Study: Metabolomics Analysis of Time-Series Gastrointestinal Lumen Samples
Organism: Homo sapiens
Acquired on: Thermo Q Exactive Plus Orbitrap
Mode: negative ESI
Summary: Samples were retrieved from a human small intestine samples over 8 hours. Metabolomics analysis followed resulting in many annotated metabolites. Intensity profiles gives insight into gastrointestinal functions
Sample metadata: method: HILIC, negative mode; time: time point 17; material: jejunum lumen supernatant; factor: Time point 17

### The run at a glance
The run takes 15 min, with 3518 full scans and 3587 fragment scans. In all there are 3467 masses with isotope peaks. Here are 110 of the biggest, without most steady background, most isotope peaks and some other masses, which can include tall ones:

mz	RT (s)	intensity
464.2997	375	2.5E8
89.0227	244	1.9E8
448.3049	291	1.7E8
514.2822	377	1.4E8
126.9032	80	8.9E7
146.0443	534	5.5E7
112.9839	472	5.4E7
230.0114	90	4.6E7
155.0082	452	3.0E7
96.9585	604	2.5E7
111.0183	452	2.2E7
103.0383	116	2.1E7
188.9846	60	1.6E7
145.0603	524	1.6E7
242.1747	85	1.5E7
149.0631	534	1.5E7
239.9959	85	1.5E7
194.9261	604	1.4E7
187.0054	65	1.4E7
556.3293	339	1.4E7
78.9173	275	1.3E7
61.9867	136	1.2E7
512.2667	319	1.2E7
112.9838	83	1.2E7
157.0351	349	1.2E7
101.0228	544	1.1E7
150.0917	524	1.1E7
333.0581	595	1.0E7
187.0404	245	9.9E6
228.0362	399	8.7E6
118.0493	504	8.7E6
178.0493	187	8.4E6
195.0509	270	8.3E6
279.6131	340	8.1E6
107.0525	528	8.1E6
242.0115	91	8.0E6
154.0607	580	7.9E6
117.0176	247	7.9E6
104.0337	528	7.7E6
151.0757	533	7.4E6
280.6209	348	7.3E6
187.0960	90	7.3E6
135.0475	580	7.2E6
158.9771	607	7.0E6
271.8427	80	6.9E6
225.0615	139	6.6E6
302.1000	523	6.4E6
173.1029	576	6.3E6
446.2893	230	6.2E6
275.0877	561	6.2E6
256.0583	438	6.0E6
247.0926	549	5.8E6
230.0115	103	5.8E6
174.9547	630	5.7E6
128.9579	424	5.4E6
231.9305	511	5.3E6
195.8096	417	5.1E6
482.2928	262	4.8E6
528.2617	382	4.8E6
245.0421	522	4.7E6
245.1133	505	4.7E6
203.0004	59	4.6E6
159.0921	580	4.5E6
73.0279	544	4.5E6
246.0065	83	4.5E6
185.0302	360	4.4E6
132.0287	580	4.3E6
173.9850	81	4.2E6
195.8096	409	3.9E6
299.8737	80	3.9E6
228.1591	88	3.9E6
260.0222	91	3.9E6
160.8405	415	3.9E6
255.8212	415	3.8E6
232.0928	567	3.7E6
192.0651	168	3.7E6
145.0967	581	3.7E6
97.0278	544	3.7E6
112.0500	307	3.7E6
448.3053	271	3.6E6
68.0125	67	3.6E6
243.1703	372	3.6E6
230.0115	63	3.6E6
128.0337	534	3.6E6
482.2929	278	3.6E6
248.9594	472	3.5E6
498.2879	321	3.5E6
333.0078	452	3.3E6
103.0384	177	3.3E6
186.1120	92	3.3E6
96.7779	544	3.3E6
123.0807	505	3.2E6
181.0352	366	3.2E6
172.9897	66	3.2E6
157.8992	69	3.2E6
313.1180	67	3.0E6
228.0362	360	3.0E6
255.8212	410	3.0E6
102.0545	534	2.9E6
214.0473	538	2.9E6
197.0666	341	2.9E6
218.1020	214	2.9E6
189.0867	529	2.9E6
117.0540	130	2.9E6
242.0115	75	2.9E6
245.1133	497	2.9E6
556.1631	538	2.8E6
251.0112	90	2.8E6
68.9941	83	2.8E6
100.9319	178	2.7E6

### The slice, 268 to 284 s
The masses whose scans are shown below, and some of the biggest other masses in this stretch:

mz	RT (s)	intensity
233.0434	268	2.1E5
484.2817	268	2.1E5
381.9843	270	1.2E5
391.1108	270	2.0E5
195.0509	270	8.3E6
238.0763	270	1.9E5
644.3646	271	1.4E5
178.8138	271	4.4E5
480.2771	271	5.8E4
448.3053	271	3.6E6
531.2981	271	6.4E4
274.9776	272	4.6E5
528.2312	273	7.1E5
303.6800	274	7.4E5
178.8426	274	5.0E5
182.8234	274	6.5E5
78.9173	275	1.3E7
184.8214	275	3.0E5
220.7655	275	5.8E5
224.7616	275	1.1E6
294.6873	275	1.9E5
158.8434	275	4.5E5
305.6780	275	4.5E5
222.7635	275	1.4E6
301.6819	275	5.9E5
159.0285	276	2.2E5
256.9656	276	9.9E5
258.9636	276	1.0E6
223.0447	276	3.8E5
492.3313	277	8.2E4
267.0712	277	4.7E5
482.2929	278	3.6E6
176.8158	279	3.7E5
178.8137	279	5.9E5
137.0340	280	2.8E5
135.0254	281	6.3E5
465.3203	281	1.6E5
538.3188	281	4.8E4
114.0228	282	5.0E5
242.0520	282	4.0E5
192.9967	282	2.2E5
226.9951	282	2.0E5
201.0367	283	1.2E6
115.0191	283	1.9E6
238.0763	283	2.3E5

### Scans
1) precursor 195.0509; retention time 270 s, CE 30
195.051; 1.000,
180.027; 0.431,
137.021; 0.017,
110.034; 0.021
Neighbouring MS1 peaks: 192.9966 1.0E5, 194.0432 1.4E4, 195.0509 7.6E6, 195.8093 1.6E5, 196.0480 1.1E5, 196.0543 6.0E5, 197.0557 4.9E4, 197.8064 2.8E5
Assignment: Tentatively 1,7-dimethyluric acid, Cn1c(=O)[nH]c2[nH]c(=O)n(C)c2c1=O (C7H8N4O3, [M-H]-). Estimated probability 0.58.
Structure candidates for C7H8N4O3 [M-H]-, most likely first: 0.58 1,7-dimethyluric acid, Cn1c(=O)[nH]c2[nH]c(=O)n(C)c2c1=O; 0.07 6,8-dihydroxy-3,7-dimethylpurin-2-one, Cn1c(=O)[nH]c(=O)c2c1[nH]c(=O)n2C; 0.05 1,3-dimethyluric acid, Cn1c(=O)c2[nH]c(=O)[nH]c2n(C)c1=O; 0.30 not listed
Annotated peaks: 110.034 C4H4N3O-; 195.051 C7H7N4O3- precursor

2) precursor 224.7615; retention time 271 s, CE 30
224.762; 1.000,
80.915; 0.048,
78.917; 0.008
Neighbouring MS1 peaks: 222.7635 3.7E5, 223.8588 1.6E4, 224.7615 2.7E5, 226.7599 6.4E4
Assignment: Reads as inorganic or metal-containing ion. A better scan would help confirm this. Estimated probability 0.78.

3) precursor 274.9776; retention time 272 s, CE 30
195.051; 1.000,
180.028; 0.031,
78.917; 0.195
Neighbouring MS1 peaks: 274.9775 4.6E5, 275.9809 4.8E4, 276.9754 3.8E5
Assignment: Tentative formulas, best first: C7H8BrN4O3- 0.10.

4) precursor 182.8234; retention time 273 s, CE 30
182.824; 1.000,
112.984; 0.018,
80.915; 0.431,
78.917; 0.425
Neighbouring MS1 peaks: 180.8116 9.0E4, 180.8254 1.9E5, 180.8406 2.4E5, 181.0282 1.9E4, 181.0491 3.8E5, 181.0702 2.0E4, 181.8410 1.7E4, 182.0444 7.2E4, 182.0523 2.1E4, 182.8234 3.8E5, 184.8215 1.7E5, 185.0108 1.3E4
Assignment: Reads as inorganic or metal-containing ion. Estimated probability 0.80.

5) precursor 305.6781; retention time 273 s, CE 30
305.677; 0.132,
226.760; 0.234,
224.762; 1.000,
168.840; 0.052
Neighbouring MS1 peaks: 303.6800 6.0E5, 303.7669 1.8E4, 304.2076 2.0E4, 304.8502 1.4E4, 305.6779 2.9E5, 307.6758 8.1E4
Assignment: Reads as inorganic or metal-containing ion. A better scan would help confirm this. Estimated probability 0.78.

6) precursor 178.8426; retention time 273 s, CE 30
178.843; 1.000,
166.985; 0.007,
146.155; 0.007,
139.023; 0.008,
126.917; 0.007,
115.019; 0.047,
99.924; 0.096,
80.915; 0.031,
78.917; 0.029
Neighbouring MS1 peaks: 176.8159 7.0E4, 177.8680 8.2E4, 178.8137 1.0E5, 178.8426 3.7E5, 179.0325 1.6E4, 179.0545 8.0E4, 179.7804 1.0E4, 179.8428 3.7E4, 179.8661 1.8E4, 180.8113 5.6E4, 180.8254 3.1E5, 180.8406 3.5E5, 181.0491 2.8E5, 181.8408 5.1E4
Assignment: Reads as inorganic or metal-containing ion. Estimated probability 0.80.

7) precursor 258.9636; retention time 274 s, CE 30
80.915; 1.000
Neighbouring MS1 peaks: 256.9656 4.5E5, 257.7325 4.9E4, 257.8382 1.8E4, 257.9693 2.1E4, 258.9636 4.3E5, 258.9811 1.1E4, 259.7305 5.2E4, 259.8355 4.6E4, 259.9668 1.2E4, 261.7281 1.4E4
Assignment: Reads as inorganic or metal-containing ion. Estimated probability 0.65.

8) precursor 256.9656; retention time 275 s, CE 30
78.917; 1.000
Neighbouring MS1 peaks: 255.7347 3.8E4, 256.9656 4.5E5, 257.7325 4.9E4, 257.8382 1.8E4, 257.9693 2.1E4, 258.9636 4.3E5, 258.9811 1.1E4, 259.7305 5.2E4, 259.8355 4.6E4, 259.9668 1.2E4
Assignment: Best ion formula, uncertain: C6H10BrO6-. A better scan would help confirm this. Estimated probability 0.73.
Structure candidates for C6H11BrO6 [M-H]-, most likely first: 0.08 2-bromo-6-(hydroxymethyl)oxane-2,3,4,5-tetrol, OCC1OC(O)(Br)C(O)C(O)C1O; 0.04 3-bromo-6-(hydroxymethyl)oxane-2,3,4,5-tetrol, OCC1OC(O)C(O)(Br)C(O)C1O; 0.88 not listed
Annotated peaks: 78.917 Br-

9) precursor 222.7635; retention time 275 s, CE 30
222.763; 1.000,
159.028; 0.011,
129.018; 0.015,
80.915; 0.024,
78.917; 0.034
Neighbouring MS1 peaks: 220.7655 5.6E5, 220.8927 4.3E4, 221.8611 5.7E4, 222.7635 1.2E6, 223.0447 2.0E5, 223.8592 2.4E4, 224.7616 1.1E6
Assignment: Reads as inorganic or metal-containing ion. A better scan would help confirm this. Estimated probability 0.78.

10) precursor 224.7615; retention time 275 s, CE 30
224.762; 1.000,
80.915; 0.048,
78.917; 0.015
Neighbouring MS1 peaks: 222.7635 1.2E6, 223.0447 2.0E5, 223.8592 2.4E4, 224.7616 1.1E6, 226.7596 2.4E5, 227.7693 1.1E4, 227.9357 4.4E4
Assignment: Reads as inorganic or metal-containing ion. A better scan would help confirm this. Estimated probability 0.78.

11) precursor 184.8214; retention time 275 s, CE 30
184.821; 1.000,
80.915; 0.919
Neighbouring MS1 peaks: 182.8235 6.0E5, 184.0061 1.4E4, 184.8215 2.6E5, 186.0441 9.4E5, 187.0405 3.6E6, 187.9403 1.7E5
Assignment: Reads as inorganic or metal-containing ion. Estimated probability 0.65.

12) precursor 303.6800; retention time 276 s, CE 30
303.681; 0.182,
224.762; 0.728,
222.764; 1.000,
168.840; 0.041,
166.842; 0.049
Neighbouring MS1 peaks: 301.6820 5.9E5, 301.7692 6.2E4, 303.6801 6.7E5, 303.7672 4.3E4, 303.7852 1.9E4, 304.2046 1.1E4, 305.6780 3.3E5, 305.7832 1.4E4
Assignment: Reads as inorganic or metal-containing ion. A better scan would help confirm this. Estimated probability 0.78.

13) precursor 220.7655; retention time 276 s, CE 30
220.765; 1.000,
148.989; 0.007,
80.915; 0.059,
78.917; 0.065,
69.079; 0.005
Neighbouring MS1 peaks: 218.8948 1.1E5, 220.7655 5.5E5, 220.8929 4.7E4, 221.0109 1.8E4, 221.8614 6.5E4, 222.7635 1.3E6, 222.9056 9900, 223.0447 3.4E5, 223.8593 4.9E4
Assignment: Reads as inorganic or metal-containing ion. Estimated probability 0.65.

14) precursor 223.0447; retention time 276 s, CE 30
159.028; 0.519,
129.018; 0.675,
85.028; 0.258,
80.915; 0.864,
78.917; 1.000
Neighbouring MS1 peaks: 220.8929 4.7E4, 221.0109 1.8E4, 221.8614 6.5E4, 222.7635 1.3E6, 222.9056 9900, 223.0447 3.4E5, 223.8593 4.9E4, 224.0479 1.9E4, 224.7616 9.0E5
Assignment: The ion is C7H11O8-. The spectrum may be mixed.

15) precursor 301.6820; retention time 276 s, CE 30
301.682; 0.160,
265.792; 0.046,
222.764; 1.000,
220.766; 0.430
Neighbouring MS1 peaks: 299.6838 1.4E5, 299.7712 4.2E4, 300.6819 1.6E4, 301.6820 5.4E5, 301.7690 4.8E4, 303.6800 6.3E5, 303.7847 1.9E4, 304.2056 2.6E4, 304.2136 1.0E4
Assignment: Reads as inorganic or metal-containing ion. Estimated probability 0.80.

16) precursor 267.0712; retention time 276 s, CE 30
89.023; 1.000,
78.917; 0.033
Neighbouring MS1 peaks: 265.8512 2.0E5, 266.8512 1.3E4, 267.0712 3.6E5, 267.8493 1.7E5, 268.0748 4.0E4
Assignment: Small ions: 89.023 C3H5O3-. Commonly read as 89.023 (lactate), though other structures fit. Tentative formulas, best first: C10H11N4O5- 0.13.

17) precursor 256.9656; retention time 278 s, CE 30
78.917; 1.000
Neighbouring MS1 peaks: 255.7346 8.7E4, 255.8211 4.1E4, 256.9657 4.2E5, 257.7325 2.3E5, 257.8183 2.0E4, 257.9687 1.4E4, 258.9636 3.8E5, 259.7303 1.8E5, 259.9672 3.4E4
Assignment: Best ion formula, uncertain: C6H10BrO6-. Estimated probability 0.54.
Structure candidates for C6H11BrO6 [M-H]-, most likely first: 0.06 2-bromo-6-(hydroxymethyl)oxane-2,3,4,5-tetrol, OCC1OC(O)(Br)C(O)C(O)C1O; 0.05 3-bromo-6-(hydroxymethyl)oxane-2,3,4,5-tetrol, OCC1OC(O)C(O)(Br)C(O)C1O; 0.89 not listed
Annotated peaks: 78.917 Br-

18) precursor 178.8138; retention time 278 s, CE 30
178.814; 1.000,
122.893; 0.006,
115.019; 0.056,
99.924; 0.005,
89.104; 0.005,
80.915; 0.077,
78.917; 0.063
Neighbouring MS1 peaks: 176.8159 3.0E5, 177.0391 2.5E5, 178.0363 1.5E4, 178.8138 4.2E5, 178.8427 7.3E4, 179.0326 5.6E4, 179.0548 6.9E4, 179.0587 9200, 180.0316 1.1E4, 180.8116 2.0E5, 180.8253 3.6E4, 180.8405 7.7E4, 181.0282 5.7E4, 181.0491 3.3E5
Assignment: Reads as inorganic or metal-containing ion. Estimated probability 0.80.

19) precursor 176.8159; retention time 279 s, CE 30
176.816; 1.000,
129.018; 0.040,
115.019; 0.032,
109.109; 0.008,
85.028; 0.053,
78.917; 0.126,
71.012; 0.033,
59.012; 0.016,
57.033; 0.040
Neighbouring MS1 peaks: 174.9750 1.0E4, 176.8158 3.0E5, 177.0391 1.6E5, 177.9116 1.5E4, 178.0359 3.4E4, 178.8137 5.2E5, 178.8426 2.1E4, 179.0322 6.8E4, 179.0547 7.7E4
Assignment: Unknown.

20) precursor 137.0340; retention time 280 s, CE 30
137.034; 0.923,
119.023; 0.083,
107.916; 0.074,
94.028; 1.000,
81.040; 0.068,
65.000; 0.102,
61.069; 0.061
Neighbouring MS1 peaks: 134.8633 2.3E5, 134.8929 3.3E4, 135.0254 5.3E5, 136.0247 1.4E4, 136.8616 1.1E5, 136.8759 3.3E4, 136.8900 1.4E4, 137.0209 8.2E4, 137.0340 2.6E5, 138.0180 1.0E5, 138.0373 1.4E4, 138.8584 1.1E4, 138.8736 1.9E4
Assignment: Precursor loses HNCO to 94.028. Tentative formulas, best first: C6H5N2O2- 0.88.

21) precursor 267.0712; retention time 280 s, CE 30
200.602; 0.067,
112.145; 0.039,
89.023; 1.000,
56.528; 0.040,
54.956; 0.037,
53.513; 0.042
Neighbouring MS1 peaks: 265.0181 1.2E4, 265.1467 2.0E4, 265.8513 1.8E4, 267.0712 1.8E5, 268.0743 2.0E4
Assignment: Best ion formula, uncertain: C9H15O9-. Estimated probability 0.64.
Structure candidates for C9H16O9 [M-H]-, most likely first: 0.11 CC(O)C(=O)OC1OC(O)(CO)C(O)C(O)C1O; 0.04 CC(O)C(=O)OC1(O)OC(CO)C(O)C(O)C1O; 0.85 not listed
Annotated peaks: 89.023 C3H5O3-

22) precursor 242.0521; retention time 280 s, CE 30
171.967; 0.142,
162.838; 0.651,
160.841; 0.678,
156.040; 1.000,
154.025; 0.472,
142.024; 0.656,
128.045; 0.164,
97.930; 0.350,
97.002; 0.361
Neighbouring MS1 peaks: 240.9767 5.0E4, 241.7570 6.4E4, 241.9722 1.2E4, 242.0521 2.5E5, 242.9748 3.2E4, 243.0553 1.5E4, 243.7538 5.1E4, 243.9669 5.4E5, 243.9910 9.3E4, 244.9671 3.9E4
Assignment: Best ion formula, uncertain: C7H8N5O5-. Estimated probability 0.79.
Annotated peaks: 97.002 C3HN2O2-; 128.045 C4H6N3O2-; 142.024 C4H4N3O3-; 154.025 C5H4N3O3-; 156.040 C5H6N3O3-

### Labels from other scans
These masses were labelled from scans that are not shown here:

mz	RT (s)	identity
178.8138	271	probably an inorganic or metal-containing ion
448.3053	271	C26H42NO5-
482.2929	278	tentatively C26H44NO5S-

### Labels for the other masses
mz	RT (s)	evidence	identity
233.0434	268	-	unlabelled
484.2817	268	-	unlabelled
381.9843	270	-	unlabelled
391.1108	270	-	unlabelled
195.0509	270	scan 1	tentatively 1,7-dimethyluric acid, C7H8N4O3 [M-H]-
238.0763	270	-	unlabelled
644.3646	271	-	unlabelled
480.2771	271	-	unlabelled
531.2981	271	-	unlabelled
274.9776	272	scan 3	unlabelled
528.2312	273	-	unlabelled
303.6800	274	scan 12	probably an inorganic or metal-containing ion
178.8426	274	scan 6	probably an inorganic or metal-containing ion
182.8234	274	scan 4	probably an inorganic or metal-containing ion
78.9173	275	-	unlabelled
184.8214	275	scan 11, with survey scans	probably an isotope peak of 182.8234
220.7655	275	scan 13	probably an inorganic or metal-containing ion
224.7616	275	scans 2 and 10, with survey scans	probably an isotope peak of 222.7635
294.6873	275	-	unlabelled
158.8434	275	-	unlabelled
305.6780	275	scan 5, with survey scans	probably an isotope peak of 303.6800
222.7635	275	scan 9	probably an inorganic or metal-containing ion
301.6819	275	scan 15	probably an inorganic or metal-containing ion
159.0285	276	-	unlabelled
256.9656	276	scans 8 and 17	tentatively C6H10BrO6-
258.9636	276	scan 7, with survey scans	probably an isotope peak of 256.9656
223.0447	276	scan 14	probably C7H11O8- (the spectrum may be mixed)
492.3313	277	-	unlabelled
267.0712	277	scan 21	tentatively C9H15O9-
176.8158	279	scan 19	unlabelled
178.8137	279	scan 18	probably an inorganic or metal-containing ion
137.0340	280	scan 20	unlabelled
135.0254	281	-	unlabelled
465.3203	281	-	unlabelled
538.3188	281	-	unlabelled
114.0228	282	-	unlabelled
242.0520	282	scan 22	tentatively C7H8N5O5-
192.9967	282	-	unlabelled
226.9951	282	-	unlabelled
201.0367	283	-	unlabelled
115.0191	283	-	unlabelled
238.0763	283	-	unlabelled